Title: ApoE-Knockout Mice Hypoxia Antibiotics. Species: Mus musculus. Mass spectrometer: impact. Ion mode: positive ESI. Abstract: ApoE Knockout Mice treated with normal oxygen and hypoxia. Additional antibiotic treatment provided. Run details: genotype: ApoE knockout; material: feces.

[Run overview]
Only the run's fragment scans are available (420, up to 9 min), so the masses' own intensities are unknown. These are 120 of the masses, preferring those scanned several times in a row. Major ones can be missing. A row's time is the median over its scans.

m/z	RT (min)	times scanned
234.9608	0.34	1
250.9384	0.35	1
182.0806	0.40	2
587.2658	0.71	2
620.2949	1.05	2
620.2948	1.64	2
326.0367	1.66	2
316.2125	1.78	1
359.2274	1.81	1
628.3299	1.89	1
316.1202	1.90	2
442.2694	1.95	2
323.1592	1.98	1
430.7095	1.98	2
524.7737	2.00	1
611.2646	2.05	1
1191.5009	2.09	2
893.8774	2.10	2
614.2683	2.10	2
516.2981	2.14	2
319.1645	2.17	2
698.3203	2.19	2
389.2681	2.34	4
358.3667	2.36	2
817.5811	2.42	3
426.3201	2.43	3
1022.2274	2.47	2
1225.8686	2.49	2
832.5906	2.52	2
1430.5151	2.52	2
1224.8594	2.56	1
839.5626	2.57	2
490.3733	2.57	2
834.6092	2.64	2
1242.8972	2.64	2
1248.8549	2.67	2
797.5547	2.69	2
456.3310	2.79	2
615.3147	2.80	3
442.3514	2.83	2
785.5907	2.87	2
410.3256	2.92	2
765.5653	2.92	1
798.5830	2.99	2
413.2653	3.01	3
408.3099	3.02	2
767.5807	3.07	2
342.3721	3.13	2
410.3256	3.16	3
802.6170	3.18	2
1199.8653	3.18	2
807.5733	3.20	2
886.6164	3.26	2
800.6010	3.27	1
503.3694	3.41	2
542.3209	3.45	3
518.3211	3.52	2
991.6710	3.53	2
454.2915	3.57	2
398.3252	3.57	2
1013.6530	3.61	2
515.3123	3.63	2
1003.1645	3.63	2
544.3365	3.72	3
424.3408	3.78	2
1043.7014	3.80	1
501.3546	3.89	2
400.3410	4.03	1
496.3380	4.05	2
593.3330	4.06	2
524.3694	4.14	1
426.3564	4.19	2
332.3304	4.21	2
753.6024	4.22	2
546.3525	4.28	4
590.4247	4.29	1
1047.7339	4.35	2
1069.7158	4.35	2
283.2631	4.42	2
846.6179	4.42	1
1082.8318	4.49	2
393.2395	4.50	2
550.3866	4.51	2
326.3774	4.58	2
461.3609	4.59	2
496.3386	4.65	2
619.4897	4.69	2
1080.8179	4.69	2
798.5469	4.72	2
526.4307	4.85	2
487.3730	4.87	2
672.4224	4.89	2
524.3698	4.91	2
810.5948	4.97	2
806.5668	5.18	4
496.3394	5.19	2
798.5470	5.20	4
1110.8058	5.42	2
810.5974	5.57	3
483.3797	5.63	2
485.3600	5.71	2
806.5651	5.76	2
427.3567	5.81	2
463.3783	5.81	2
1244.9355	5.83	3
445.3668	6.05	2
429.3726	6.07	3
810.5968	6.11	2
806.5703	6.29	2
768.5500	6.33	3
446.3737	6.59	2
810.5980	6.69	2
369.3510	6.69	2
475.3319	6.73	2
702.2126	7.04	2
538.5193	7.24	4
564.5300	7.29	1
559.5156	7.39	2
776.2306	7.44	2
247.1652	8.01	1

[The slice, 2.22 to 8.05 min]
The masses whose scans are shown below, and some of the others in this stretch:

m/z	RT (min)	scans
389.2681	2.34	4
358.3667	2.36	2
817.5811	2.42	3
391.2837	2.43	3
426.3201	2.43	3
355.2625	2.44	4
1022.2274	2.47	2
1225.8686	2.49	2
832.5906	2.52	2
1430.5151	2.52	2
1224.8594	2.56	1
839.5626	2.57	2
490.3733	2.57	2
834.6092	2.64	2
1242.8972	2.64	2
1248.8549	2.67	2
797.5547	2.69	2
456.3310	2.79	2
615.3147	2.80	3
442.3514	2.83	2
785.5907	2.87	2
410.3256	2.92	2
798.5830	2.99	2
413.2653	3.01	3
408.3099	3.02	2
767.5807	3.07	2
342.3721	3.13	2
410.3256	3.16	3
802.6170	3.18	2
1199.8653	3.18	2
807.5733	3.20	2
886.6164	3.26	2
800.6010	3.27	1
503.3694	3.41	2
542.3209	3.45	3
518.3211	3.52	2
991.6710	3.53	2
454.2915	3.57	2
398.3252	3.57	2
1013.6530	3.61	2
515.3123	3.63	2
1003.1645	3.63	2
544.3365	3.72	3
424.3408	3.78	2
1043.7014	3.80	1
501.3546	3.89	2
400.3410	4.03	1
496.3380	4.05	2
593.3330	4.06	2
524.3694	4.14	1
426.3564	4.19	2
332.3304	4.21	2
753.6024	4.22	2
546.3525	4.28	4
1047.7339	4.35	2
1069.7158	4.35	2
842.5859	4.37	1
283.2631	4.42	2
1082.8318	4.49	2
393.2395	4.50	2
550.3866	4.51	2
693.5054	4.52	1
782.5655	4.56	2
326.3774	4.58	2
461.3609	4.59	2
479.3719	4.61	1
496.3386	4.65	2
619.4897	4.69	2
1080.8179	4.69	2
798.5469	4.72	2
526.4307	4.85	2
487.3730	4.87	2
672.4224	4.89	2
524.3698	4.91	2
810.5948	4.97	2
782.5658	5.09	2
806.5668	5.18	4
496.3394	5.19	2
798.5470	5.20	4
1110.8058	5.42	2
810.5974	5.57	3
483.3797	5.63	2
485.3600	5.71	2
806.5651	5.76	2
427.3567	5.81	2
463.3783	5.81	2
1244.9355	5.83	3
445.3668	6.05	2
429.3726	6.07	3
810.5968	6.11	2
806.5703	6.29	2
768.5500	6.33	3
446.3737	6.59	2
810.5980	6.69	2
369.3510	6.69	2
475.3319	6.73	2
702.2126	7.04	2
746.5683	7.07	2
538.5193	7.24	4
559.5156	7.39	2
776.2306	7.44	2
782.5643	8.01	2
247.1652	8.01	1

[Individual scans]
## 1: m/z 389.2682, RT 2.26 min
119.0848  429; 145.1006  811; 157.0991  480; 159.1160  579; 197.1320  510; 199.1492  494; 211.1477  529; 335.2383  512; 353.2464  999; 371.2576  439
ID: The ion is C24H37O4+. Likely class: Steroids and steroid derivatives.
Fragment ions:
m/z 371.2576 C24H35O3+
m/z 353.2464 C24H33O2+
m/z 211.1477 C16H19+
m/z 197.1320 C15H17+
m/z 159.1160 C12H15+
m/z 145.1006 C11H13+
m/z 119.0848 C9H11+

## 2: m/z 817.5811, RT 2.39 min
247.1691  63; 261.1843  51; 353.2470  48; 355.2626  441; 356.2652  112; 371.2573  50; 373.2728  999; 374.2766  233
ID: The ion is C48H81O10+. Likely class: Steroids and steroid derivatives.
Fragment ions:
m/z 373.2728 C24H37O3+
m/z 371.2573 C24H35O3+
m/z 355.2626 C24H35O2+
m/z 353.2470 C24H33O2+
m/z 261.1843 C17H25O2+
m/z 247.1691 C16H23O2+

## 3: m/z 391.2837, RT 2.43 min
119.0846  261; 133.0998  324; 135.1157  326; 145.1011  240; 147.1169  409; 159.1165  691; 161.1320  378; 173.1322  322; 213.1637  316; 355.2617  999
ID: The ion is C24H39O4+. Likely class: Steroids and steroid derivatives.
Fragment ions:
m/z 355.2617 C24H35O2+
m/z 213.1637 C16H21+
m/z 173.1322 C13H17+
m/z 161.1320 C12H17+
m/z 159.1165 C12H15+
m/z 147.1169 C11H15+
m/z 145.1011 C11H13+
m/z 135.1157 C10H15+
m/z 133.0998 C10H13+
m/z 119.0846 C9H11+

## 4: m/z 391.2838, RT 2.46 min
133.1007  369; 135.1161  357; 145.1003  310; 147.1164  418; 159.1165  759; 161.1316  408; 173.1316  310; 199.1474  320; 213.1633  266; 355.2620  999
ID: The ion is C24H39O4+. Likely class: Steroids and steroid derivatives. Possibly formed in the source.
Fragment ions:
m/z 355.2620 C24H35O2+
m/z 213.1633 C16H21+
m/z 199.1474 C15H19+
m/z 173.1316 C13H17+
m/z 161.1316 C12H17+
m/z 159.1165 C12H15+
m/z 147.1164 C11H15+
m/z 145.1003 C11H13+
m/z 135.1161 C10H15+
m/z 133.1007 C10H13+

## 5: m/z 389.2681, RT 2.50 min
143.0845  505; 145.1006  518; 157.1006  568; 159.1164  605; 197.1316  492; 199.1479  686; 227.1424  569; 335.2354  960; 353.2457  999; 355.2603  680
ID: The ion is C24H37O4+. Likely class: Steroids and steroid derivatives.
Fragment ions:
m/z 353.2457 C24H33O2+
m/z 335.2354 C24H31O+
m/z 227.1424 C16H19O+
m/z 199.1479 C15H19+
m/z 197.1316 C15H17+
m/z 159.1164 C12H15+
m/z 157.1006 C12H13+
m/z 145.1006 C11H13+
m/z 143.0845 C11H11+

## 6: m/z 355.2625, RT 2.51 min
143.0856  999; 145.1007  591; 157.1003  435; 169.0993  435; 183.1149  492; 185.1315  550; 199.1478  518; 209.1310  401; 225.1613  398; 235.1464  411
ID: The ion is C24H35O2+. Possibly formed in the source.
Fragment ions:
m/z 209.1310 C16H17+
m/z 199.1478 C15H19+
m/z 185.1315 C14H17+
m/z 157.1003 C12H13+
m/z 145.1007 C11H13+
m/z 143.0856 C11H11+

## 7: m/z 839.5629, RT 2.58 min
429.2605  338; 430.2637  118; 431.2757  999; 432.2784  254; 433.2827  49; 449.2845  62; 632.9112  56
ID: The ion is C48H80NaO10+.
Fragment ions:
m/z 449.2845 C24H42NaO6+

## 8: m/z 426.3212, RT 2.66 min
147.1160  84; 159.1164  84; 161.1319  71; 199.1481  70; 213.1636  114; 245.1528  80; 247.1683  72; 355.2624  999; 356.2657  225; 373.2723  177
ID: C24H40O5, [M+NH4]+: cholic acid or an isomer (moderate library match). CC(CCC(=O)O)C1CCC2C3C(O)CC4CC(O)CCC4(C)C3CC(O)C12C.
Fragment ions:
m/z 373.2723 C24H37O3+
m/z 355.2624 C24H35O2+
m/z 213.1636 C16H21+
m/z 199.1481 C15H19+
m/z 161.1319 C12H17+
m/z 159.1164 C12H15+
m/z 147.1160 C11H15+

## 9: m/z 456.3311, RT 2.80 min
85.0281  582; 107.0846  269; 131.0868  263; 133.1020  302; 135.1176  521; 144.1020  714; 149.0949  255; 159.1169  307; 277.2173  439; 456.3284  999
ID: [M+H]+ of CAR 18:2;O2, C25H45NO6 (rule-based lipid annotation). Only the carbons, unsaturation and extra oxygens of the chain are known.
Fragment ions:
m/z 456.3284 precursor
m/z 159.1169 C12H15+
m/z 149.0949 C10H13O+
m/z 144.1020 C7H14NO2+
m/z 107.0846 C8H11+
m/z 85.0281 C4H5O2+

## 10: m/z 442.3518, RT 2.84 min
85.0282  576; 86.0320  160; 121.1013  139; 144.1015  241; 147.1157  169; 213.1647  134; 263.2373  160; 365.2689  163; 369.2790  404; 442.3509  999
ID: [M+H]+ of CAR 18:1;O, C25H47NO5 (rule-based lipid annotation).
Fragment ions:
m/z 442.3509 precursor
m/z 147.1157 C11H15+
m/z 144.1015 C7H14NO2+
m/z 121.1013 C9H13+
m/z 85.0282 C4H5O2+

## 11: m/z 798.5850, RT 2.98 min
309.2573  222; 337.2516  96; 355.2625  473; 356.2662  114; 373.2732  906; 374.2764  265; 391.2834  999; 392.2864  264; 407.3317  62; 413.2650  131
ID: The ion is C48H80NO8+. This ion alone may not settle the call.
Fragment ions:
m/z 391.2834 C24H39O4+
m/z 373.2732 C24H37O3+
m/z 355.2625 C24H35O2+
m/z 337.2516 C24H33O+
m/z 309.2573 C23H33+

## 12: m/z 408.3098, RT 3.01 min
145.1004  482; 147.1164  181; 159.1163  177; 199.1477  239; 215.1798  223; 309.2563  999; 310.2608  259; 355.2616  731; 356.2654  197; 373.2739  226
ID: [M+NH4]+ of C24H38O4; best candidate, uncertain: 12-Ketolithocholic acid, CC(CCC(=O)O)C1CCC2C3CCC4CC(O)CCC4(C)C3CC(=O)C12C. Likely class: Steroids and steroid derivatives.
Chance of each structure for C24H38O4 [M+NH4]+:
12-Ketolithocholic acid, CC(CCC(=O)O)C1CCC2C3CCC4CC(O)CCC4(C)C3CC(=O)C12C: 56%
7beta-Hydroxy-12-oxo-5beta-cholan-24-oic Acid, CC(CCC(=O)O)C1CCC2C3C(O)CC4CCCCC4(C)C3CC(=O)C12C: 7%
3a,7k-chenodeoxy-cholic-acid, CC(CCC(=O)O)C1CCC2C3C(=O)CC4CC(O)CCC4(C)C3CCC12C: 6%
none of these: 31%
Fragment ions:
m/z 355.2616 C24H35O2+
m/z 309.2563 C23H33+
m/z 199.1477 C15H19+
m/z 159.1163 C12H15+
m/z 147.1164 C11H15+
m/z 145.1004 C11H13+

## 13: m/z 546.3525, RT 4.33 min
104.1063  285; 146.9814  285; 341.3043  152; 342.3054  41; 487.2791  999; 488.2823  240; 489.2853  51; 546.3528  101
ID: LPC 18:0, C26H54NO7P, [M+Na]+ (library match). (lysophosphatidylcholine).
Fragment ions:
m/z 546.3528 precursor
m/z 487.2791 C23H45NaO7P+
m/z 341.3043 C21H41O3+
m/z 146.9814 C2H5NaO4P+
m/z 104.1063 C5H14NO+

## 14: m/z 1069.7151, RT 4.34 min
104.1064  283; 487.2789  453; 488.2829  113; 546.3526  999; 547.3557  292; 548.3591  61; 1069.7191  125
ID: Appears at about the same time as scan 13, and the two masses fit one molecule, C26H54NO7P, as [M+Na]+ there and [2M+Na]+ here. So this ion is probably C52H108N2NaO14P2+.

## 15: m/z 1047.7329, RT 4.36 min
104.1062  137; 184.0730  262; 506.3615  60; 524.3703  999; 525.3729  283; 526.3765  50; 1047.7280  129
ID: Appears at about the same time as scan 13, and the two masses fit one molecule, C26H54NO7P, as [M+Na]+ there and [2M+H]+ here. That would make the ion C52H109N2O14P2+.

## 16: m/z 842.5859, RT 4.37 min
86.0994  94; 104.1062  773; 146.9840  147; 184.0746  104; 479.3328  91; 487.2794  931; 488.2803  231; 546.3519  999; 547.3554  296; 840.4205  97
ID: Ion formula probably C46H85NO10P+. This scan alone may not settle the call.
Fragment ions:
m/z 546.3519 C28H53NO7P+
m/z 487.2794 C25H44O7P+
m/z 479.3328 C28H47O6+
m/z 146.9840 C4H4O4P+
m/z 104.1062 C5H14NO+

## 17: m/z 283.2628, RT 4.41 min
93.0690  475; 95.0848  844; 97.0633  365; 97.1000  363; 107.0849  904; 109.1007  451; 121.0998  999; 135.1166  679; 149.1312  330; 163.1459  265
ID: C18H35O2+; most likely C18H34O2 as [M+H]+. No structure assigned. Likely class: Fatty Acyls.
Fragment ions:
m/z 149.1312 C11H17+
m/z 135.1166 C10H15+
m/z 121.0998 C9H13+
m/z 109.1007 C8H13+
m/z 107.0849 C8H11+
m/z 97.1000 C7H13+
m/z 95.0848 C7H11+
m/z 93.0690 C7H9+

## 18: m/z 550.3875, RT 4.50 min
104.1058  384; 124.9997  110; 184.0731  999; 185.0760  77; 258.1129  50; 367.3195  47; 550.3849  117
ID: Lipid LPC 20:1 (C28H56NO7P, [M+H]+); chains and positions are not fixed.
Fragment ions:
m/z 550.3849 precursor
m/z 367.3195 C23H43O3+
m/z 184.0731 C5H15NO4P+
m/z 124.9997 C2H6O4P+
m/z 104.1058 C5H14NO+

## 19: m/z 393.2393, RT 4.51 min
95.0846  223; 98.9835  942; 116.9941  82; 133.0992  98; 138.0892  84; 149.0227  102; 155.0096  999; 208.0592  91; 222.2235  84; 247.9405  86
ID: C19H38O6P+; most likely C19H37O6P as [M+H]+. No structure assigned.
Fragment ions:
m/z 155.0096 C3H8O5P+
m/z 149.0227 C8H5O3+
m/z 98.9835 H4O4P+
m/z 95.0846 C7H11+

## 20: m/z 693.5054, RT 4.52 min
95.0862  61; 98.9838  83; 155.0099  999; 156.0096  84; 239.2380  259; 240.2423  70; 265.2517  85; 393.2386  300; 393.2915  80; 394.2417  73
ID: [M+H]+ of C37H73O9P; a weak lead is CCCCCCCCCCCCCCCC(=O)OCC(COP(=O)(O)OCCO)OC(=O)CCCCCCCCCCCCCCC or something close to it. Likely class: Glycerophospholipids.
Chance of each structure for C37H73O9P [M+H]+:
CCCCCCCCCCCCCCCC(=O)OCC(COP(=O)(O)OCCO)OC(=O)CCCCCCCCCCCCCCC: 40%
none of these: 60%
Fragment ions:
m/z 393.2386 C19H38O6P+
m/z 265.2517 C18H33O+
m/z 155.0099 C3H8O5P+
m/z 98.9838 H4O4P+

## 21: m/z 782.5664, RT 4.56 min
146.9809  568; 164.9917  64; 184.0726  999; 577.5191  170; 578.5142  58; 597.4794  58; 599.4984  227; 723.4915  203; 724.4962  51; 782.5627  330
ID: The ion is C42H82NNaO8P+. Likely class: Glycerophospholipids.
Fragment ions:
m/z 782.5627 precursor
m/z 723.4915 C39H73NaO8P+
m/z 577.5191 C40H67NO+•
m/z 164.9917 C2H7NaO5P+
m/z 146.9809 C2H5NaO4P+

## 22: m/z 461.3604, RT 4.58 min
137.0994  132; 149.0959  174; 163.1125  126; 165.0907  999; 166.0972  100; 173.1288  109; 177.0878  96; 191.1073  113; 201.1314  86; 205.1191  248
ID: The ion is C29H49O4+. Likely class: Prenol lipids. This scan alone may not settle the call.
Chance of each structure for C29H48O4 [M+H]+:
13'-carboxy-alpha-tocopherol, Cc1c(C)c2c(c(C)c1O)CCC(C)(CCCC(C)CCCC(C)CCCC(C)C(=O)O)O2: 15%
Cc1c(O)cc2c(c1C)OC(C)(CCCC(C)C(CCC(C)CCCC(C)C)C(=O)O)CC2: 6%
none of these: 79%
Fragment ions:
m/z 166.0972 C10H14O2+•
m/z 165.0907 C10H13O2+
m/z 149.0959 C10H13O+

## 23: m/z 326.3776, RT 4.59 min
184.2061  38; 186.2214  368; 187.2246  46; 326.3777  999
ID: [M]+ of C22H48N: Didecyl-dimethylammonium, CCCCCCCCCC[N+](C)(C)CCCCCCCCCC, or an isomer much like it.
Chance of each structure for C22H48N [M]+:
Didecyl-dimethylammonium, CCCCCCCCCC[N+](C)(C)CCCCCCCCCC: 48%
none of these: 52%
Fragment ions:
m/z 326.3777 precursor
m/z 186.2214 C12H28N+
m/z 184.2061 C12H26N+

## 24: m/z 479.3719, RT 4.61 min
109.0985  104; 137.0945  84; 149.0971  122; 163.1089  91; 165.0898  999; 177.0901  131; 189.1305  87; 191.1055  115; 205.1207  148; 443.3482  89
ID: C29H51O5+; most likely C29H50O5 as [M+H]+. No structure assigned. Likely class: Prenol lipids. This scan alone may not settle the call.
Chance of each structure for C29H50O5 [M+H]+:
Cc1c(C)c2c(c(C)c1O)CCC(C)(CCCC(C)CCCC(C)(O)CCC(O)C(C)(C)O)O2: 26%
Cc1c(C)c2c(c(C)c1O)CCC(C)(CCCC(CO)CCCC(CO)CCCC(C)CO)O2: 8%
CCC(O)C(O)CCC(C)(O)CCCC(C)CCCC1(C)CCc2c(C)c(O)c(C)c(C)c2O1: 7%
none of these: 59%
Fragment ions:
m/z 443.3482 C29H47O3+
m/z 205.1207 C13H17O2+
m/z 191.1055 C12H15O2+
m/z 177.0901 C11H13O2+
m/z 165.0898 C10H13O2+
m/z 137.0945 C9H13O+

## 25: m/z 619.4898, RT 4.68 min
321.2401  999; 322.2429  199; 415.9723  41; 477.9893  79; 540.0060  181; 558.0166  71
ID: The ion is C36H68NaO6+.
Fragment ions:
m/z 321.2401 C20H33O3+

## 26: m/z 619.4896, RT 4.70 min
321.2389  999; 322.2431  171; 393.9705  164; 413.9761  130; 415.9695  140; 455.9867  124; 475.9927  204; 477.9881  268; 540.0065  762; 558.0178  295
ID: The ion is C36H68NaO6+. Much of the strong signal is not assigned to this ion.

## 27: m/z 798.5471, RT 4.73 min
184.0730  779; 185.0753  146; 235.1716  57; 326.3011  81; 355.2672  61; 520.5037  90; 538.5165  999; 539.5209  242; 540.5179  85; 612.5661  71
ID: Probably PI-Cer 34:0;O3, C40H80NO12P, as [M+H]+.
Fragment ions:
m/z 538.5165 C34H68NO3+
m/z 184.0730 C5H15NO4P+

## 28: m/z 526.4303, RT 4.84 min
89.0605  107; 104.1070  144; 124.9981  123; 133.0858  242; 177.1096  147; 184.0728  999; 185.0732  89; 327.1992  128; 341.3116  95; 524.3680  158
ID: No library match. No formula scored well. Fragments with one fitting formula: 133.0858 C6H13O3+, 104.1070 C5H14NO+. Possible markers: 133.0858 (polyethylene glycol unit).

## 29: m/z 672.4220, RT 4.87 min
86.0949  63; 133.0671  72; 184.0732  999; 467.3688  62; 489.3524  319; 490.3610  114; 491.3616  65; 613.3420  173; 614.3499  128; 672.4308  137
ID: Ion formula probably C33H64NNaO9P+.
Fragment ions:
m/z 490.3610 C24H54NNaO5P+
m/z 489.3524 C28H50NaO5+
m/z 467.3688 C26H52NaO5+

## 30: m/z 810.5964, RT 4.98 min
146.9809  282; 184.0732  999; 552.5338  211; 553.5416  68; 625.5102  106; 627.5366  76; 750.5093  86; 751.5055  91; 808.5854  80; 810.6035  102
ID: C46H85NO8P+; most likely C46H84NO8P as [M+H]+. No structure assigned. Likely class: Glycerophospholipids.
Fragment ions:
m/z 810.6035 precursor
m/z 552.5338 C35H70NO3+
m/z 184.0732 C5H15NO4P+

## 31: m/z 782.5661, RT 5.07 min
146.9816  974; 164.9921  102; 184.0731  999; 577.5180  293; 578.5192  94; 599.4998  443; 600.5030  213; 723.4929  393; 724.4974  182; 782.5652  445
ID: The ion is C42H82NNaO8P+.
Fragment ions:
m/z 782.5652 precursor
m/z 723.4929 C39H73NaO8P+
m/z 577.5180 C37H69O4+
m/z 164.9921 C2H7NaO5P+
m/z 146.9816 C2H5NaO4P+

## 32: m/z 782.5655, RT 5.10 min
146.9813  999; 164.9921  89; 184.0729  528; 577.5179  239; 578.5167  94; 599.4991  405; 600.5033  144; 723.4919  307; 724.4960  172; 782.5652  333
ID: Probably PC 34:1, C42H82NO8P, as [M+Na]+.
Fragment ions:
m/z 782.5652 precursor
m/z 723.4919 C39H73NaO8P+
m/z 577.5179 C37H69O4+
m/z 164.9921 C2H7NaO5P+
m/z 146.9813 C2H5NaO4P+

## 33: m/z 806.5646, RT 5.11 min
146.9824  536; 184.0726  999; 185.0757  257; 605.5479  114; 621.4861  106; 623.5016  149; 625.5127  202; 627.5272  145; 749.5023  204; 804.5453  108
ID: C46H81NO8P+; most likely C46H80NO8P as [M+H]+. No structure assigned.
Fragment ions:
m/z 625.5127 C34H74O7P+
m/z 623.5016 C41H67O4+
m/z 621.4861 C41H65O4+
m/z 605.5479 C39H73O4+
m/z 184.0726 C5H15NO4P+

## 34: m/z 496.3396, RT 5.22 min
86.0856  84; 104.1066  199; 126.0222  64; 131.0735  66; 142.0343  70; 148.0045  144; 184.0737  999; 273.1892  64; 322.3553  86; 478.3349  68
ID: lysophosphatidylcholine; LPC 16:0; C24H50NO7P; [M+H]+.
Fragment ions:
m/z 104.1066 C5H14NO+

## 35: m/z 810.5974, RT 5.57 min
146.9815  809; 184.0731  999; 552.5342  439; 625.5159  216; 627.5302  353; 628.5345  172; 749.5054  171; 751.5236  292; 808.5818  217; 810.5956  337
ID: The ion is C44H86NNaO8P+. Likely class: Glycerophospholipids.
Fragment ions:
m/z 810.5956 precursor
m/z 751.5236 C41H77NaO8P+
m/z 552.5342 C35H70NO3+
m/z 146.9815 C2H5NaO4P+

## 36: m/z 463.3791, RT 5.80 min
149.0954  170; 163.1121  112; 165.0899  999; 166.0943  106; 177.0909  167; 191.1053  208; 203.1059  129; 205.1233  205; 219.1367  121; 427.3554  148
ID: C29H51O4+; most likely C29H50O4 as [M+H]+. No structure assigned.
Chance of each structure for C29H50O4 [M+H]+:
Cc1c(C)c2c(c(C)c1O)CCC(C)(CCCC(C)CCCC(C)(O)CCCC(C)(C)O)O2: 22%
Cc1c(C)c2c(c(C)c1O)CCC(C)(CCCC(C)CC(O)CC(C)CCCC(C)(C)O)O2: 5%
CC1=C(C)C(=O)C(CCC(C)(O)CCCC(C)CCCC(C)CCCC(C)CO)=C(C)C1=O: 4%
none of these: 69%
Fragment ions:
m/z 427.3554 C29H47O2+
m/z 219.1367 C14H19O2+
m/z 203.1059 C13H15O2+
m/z 191.1053 C12H15O2+
m/z 177.0909 C11H13O2+
m/z 165.0899 C10H13O2+
m/z 149.0954 C10H13O+

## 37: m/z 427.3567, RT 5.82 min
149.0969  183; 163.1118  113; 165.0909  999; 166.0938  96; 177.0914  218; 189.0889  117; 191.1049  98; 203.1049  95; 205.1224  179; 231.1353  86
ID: Comes out with scan 36, and the two masses fit one molecule, C29H50O4, as [M+H]+ there and [M+H-2H2O]+ here. The ion is then C29H47O2+.
Chance of each structure for C29H46O2 [M+H]+:
CC(C)=CCCC(C)=CCCC(C)CCCC1(C)CCc2c(C)c(O)c(C)c(C)c2O1: 48%
none of these: 52%
Fragment ions:
m/z 205.1224 C13H17O2+
m/z 203.1049 C13H15O2+
m/z 191.1049 C12H15O2+
m/z 165.0909 C10H13O2+
m/z 163.1118 C11H15O+

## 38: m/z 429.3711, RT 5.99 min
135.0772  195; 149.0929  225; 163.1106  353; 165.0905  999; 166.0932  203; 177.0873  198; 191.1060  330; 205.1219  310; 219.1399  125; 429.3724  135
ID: The ion is C29H49O2+.
Fragment ions:
m/z 429.3724 precursor
m/z 205.1219 C13H17O2+
m/z 191.1060 C12H15O2+
m/z 165.0905 C10H13O2+
m/z 163.1106 C11H15O+

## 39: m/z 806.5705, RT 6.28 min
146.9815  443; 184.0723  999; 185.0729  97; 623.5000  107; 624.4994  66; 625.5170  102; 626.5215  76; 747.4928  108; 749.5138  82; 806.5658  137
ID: C46H81NO8P+; most likely C46H80NO8P as [M+H]+. No structure assigned. Likely class: Glycerophospholipids.
Fragment ions:
m/z 806.5658 precursor
m/z 747.4928 C43H72O8P+
m/z 625.5170 C41H69O4+
m/z 184.0723 C5H15NO4P+

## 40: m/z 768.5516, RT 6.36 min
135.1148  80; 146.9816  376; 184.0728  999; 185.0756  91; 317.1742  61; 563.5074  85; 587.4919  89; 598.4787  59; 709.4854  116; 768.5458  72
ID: Ion formula probably C43H79NO8P+.
Fragment ions:
m/z 768.5458 precursor
m/z 317.1742 C19H25O4+
m/z 184.0728 C5H15NO4P+

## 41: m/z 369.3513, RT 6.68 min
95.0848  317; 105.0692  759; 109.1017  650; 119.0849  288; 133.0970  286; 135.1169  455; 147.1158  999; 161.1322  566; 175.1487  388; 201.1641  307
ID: The ion is C27H45+. Likely class: Steroids and steroid derivatives.
Fragment ions:
m/z 161.1322 C12H17+
m/z 147.1158 C11H15+
m/z 135.1169 C10H15+
m/z 119.0849 C9H11+
m/z 105.0692 C8H9+
m/z 95.0848 C7H11+

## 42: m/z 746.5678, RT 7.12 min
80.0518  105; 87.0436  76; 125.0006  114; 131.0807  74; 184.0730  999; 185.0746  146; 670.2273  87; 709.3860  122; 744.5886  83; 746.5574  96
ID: C41H81NO8P+; most likely C41H80NO8P as [M+H]+. No structure assigned. Likely class: Glycerophospholipids.
Fragment ions:
m/z 746.5574 precursor
m/z 184.0730 C5H15NO4P+
m/z 87.0436 C4H7O2+

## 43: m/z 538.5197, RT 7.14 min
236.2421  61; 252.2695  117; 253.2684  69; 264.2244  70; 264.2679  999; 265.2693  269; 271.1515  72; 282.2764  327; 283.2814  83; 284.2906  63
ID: Level 3: Cer 18:1;O2/16:0 | C34H67NO3 | [M+H]+.
Fragment ions:
m/z 264.2679 C18H34N+

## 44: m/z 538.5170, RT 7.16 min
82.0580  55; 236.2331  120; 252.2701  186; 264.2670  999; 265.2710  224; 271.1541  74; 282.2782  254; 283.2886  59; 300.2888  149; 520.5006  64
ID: Level 3: Cer 18:1;O2/16:0 | C34H67NO3 | [M+H]+.
Fragment ions:
m/z 300.2888 C18H38NO2+
m/z 282.2782 C18H36NO+
m/z 264.2670 C18H34N+

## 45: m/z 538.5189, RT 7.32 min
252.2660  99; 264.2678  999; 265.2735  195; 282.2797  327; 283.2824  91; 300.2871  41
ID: Lipid: Cer 18:1;O2/16:0 (C34H67NO3, [M+H]+).
Fragment ions:
m/z 264.2678 C18H34N+

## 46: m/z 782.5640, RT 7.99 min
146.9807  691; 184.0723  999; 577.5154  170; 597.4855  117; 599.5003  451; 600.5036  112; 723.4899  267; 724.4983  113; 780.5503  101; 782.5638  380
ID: The ion is C42H82NNaO8P+.
Fragment ions:
m/z 782.5638 precursor
m/z 723.4899 C39H73NaO8P+
m/z 597.4855 C39H65O4+
m/z 146.9807 C2H5NaO4P+

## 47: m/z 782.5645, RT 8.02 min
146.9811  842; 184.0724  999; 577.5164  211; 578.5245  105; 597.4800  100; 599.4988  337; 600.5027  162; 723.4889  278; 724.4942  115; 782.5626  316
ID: The ion is C42H82NNaO8P+. Likely class: Glycerophospholipids.
Fragment ions:
m/z 782.5626 precursor
m/z 723.4889 C39H73NaO8P+
m/z 577.5164 C37H69O4+
m/z 146.9811 C2H5NaO4P+

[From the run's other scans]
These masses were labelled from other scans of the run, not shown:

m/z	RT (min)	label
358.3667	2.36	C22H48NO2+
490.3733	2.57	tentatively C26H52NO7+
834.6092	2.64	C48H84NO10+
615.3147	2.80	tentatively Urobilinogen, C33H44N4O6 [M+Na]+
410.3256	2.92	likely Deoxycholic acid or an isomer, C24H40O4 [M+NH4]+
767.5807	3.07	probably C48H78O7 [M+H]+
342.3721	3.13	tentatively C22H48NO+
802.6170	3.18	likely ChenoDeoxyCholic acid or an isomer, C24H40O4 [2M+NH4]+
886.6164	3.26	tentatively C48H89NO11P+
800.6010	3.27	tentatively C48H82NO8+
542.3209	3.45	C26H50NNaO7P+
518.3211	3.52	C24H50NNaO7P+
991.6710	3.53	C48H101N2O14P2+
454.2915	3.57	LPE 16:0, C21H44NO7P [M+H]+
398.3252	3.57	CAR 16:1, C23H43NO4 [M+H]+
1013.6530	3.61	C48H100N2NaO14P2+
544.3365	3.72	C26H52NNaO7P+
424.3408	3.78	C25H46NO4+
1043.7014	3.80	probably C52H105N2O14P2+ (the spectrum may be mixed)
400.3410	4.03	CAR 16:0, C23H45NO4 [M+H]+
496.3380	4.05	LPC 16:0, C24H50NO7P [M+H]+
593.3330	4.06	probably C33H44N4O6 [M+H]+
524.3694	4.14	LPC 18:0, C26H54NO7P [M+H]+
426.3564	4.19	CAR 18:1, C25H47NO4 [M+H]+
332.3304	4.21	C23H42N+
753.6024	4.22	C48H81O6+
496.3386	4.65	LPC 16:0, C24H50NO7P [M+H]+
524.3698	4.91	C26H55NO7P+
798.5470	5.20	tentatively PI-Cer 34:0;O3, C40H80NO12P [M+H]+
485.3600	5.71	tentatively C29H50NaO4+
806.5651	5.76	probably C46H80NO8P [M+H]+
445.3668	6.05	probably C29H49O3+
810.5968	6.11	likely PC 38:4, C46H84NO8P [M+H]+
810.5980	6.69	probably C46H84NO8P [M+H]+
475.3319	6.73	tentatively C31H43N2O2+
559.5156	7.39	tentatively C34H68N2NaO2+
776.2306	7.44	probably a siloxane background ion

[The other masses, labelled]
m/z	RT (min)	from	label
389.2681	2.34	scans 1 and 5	C24H37O4+
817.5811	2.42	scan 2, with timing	probably [2M+H]+ of the molecule that gives 426.3201 (tentatively cholic acid or an isomer)
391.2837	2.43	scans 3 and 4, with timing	probably [M+H-H2O]+ of the molecule that gives 426.3201 (tentatively cholic acid or an isomer)
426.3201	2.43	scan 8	tentatively cholic acid or an isomer, C24H40O5 [M+NH4]+
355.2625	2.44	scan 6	C24H35O2+
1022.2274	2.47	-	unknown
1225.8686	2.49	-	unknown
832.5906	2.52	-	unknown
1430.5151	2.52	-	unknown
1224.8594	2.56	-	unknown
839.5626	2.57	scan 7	C48H80NaO10+
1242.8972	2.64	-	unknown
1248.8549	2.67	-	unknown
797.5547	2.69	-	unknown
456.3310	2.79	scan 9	CAR 18:2;O2, C25H45NO6 [M+H]+
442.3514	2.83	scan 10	CAR 18:1;O, C25H47NO5 [M+H]+
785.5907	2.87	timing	probably [2M+H]+ of the molecule that gives 410.3256 (likely Deoxycholic acid or an isomer)
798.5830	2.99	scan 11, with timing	probably [2M+NH4]+ of the molecule that gives 408.3099 (tentatively 12-Ketolithocholic acid)
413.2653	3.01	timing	probably [M+Na]+ of the molecule that gives 408.3099 (tentatively 12-Ketolithocholic acid)
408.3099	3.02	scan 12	tentatively 12-Ketolithocholic acid, C24H38O4 [M+NH4]+
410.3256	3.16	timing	probably [M+NH4]+ of the molecule that gives 802.6170 (likely ChenoDeoxyCholic acid or an isomer)
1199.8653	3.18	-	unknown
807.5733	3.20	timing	probably [2M+Na]+ of the molecule that gives 802.6170 (likely ChenoDeoxyCholic acid or an isomer)
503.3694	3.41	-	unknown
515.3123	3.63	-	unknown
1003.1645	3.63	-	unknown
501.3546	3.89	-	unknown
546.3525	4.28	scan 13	putatively LPC 18:0, C26H54NO7P [M+Na]+
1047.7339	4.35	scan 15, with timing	probably [2M+H]+ of the molecule that gives 546.3525 (putatively LPC 18:0)
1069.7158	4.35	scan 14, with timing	probably [2M+Na]+ of the molecule that gives 546.3525 (putatively LPC 18:0)
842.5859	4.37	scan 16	tentatively C46H85NO10P+
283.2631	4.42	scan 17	probably C18H34O2 [M+H]+
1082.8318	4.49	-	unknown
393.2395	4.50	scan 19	probably C19H37O6P [M+H]+
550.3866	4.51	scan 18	LPC 20:1, C28H56NO7P [M+H]+
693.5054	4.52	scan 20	tentatively CCCCCCCCCCCCCCCC(=O)OCC(COP(=O)(O)OCCO)OC(=O)CCCCCCCCCCCCCCC or an isomer, C37H73O9P [M+H]+
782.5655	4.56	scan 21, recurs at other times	C42H82NNaO8P+ (perhaps background, or a peak's tail)
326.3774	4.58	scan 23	Didecyl-dimethylammonium or an isomer, C22H48N [M]+, usually a lab contaminant
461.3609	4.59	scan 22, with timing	probably [M+H-H2O]+ of the molecule that gives 479.3719 (C29H50O5)
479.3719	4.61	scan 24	probably C29H50O5 [M+H]+
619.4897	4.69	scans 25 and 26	C36H68NaO6+
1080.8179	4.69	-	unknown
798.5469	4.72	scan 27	likely PI-Cer 34:0;O3, C40H80NO12P [M+H]+
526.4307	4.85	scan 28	unknown
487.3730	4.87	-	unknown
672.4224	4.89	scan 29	tentatively C33H64NNaO9P+
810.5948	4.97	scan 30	probably C46H84NO8P [M+H]+
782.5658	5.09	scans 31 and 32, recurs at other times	likely PC 34:1, C42H82NO8P [M+Na]+ (perhaps background, or a peak's tail)
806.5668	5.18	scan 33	probably C46H80NO8P [M+H]+
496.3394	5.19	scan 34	LPC 16:0, C24H50NO7P [M+H]+
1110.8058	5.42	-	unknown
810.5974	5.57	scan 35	C44H86NNaO8P+
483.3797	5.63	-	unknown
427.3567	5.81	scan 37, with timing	probably [M+H-2H2O]+ of the molecule that gives 463.3783 (C29H50O4)
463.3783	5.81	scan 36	probably C29H50O4 [M+H]+
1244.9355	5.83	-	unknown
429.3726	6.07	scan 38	C29H49O2+
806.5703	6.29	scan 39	probably C46H80NO8P [M+H]+
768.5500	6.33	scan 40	tentatively C43H79NO8P+
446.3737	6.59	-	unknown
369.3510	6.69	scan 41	C27H45+
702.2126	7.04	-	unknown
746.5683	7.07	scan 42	probably C41H80NO8P [M+H]+
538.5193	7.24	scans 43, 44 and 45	Cer 18:1;O2/16:0, C34H67NO3 [M+H]+
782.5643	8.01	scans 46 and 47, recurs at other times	C42H82NNaO8P+ (perhaps background, or a peak's tail)
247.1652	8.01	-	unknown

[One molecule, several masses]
- At 2.43 min, 3 masses probably come from one molecule, tentatively cholic acid or an isomer (C24H40O5): 426.3201 [M+NH4]+, 391.2837 [M+H-H2O]+ and 817.5811 [2M+H]+.
- At 2.92 min, 2 masses probably come from one molecule, likely Deoxycholic acid or an isomer (C24H40O4): 410.3256 [M+NH4]+ and 785.5907 [2M+H]+.
- At 3.02 min, 3 masses probably come from one molecule, tentatively 12-Ketolithocholic acid (C24H38O4): 408.3099 [M+NH4]+, 413.2653 [M+Na]+ and 798.5830 [2M+NH4]+.
- At 3.18 min, 3 masses probably come from one molecule, likely ChenoDeoxyCholic acid or an isomer (C24H40O4): 802.6170 [2M+NH4]+, 410.3256 [M+NH4]+ and 807.5733 [2M+Na]+.
- At 4.28 min, 3 masses probably come from one molecule, putatively LPC 18:0 (C26H54NO7P): 546.3525 [M+Na]+, 1047.7339 [2M+H]+ and 1069.7158 [2M+Na]+.
- At 4.61 min, 2 masses probably come from one molecule, C29H50O5: 479.3719 [M+H]+ and 461.3609 [M+H-H2O]+.
- At 5.81 min, 2 masses probably come from one molecule, C29H50O4: 463.3783 [M+H]+ and 427.3567 [M+H-2H2O]+.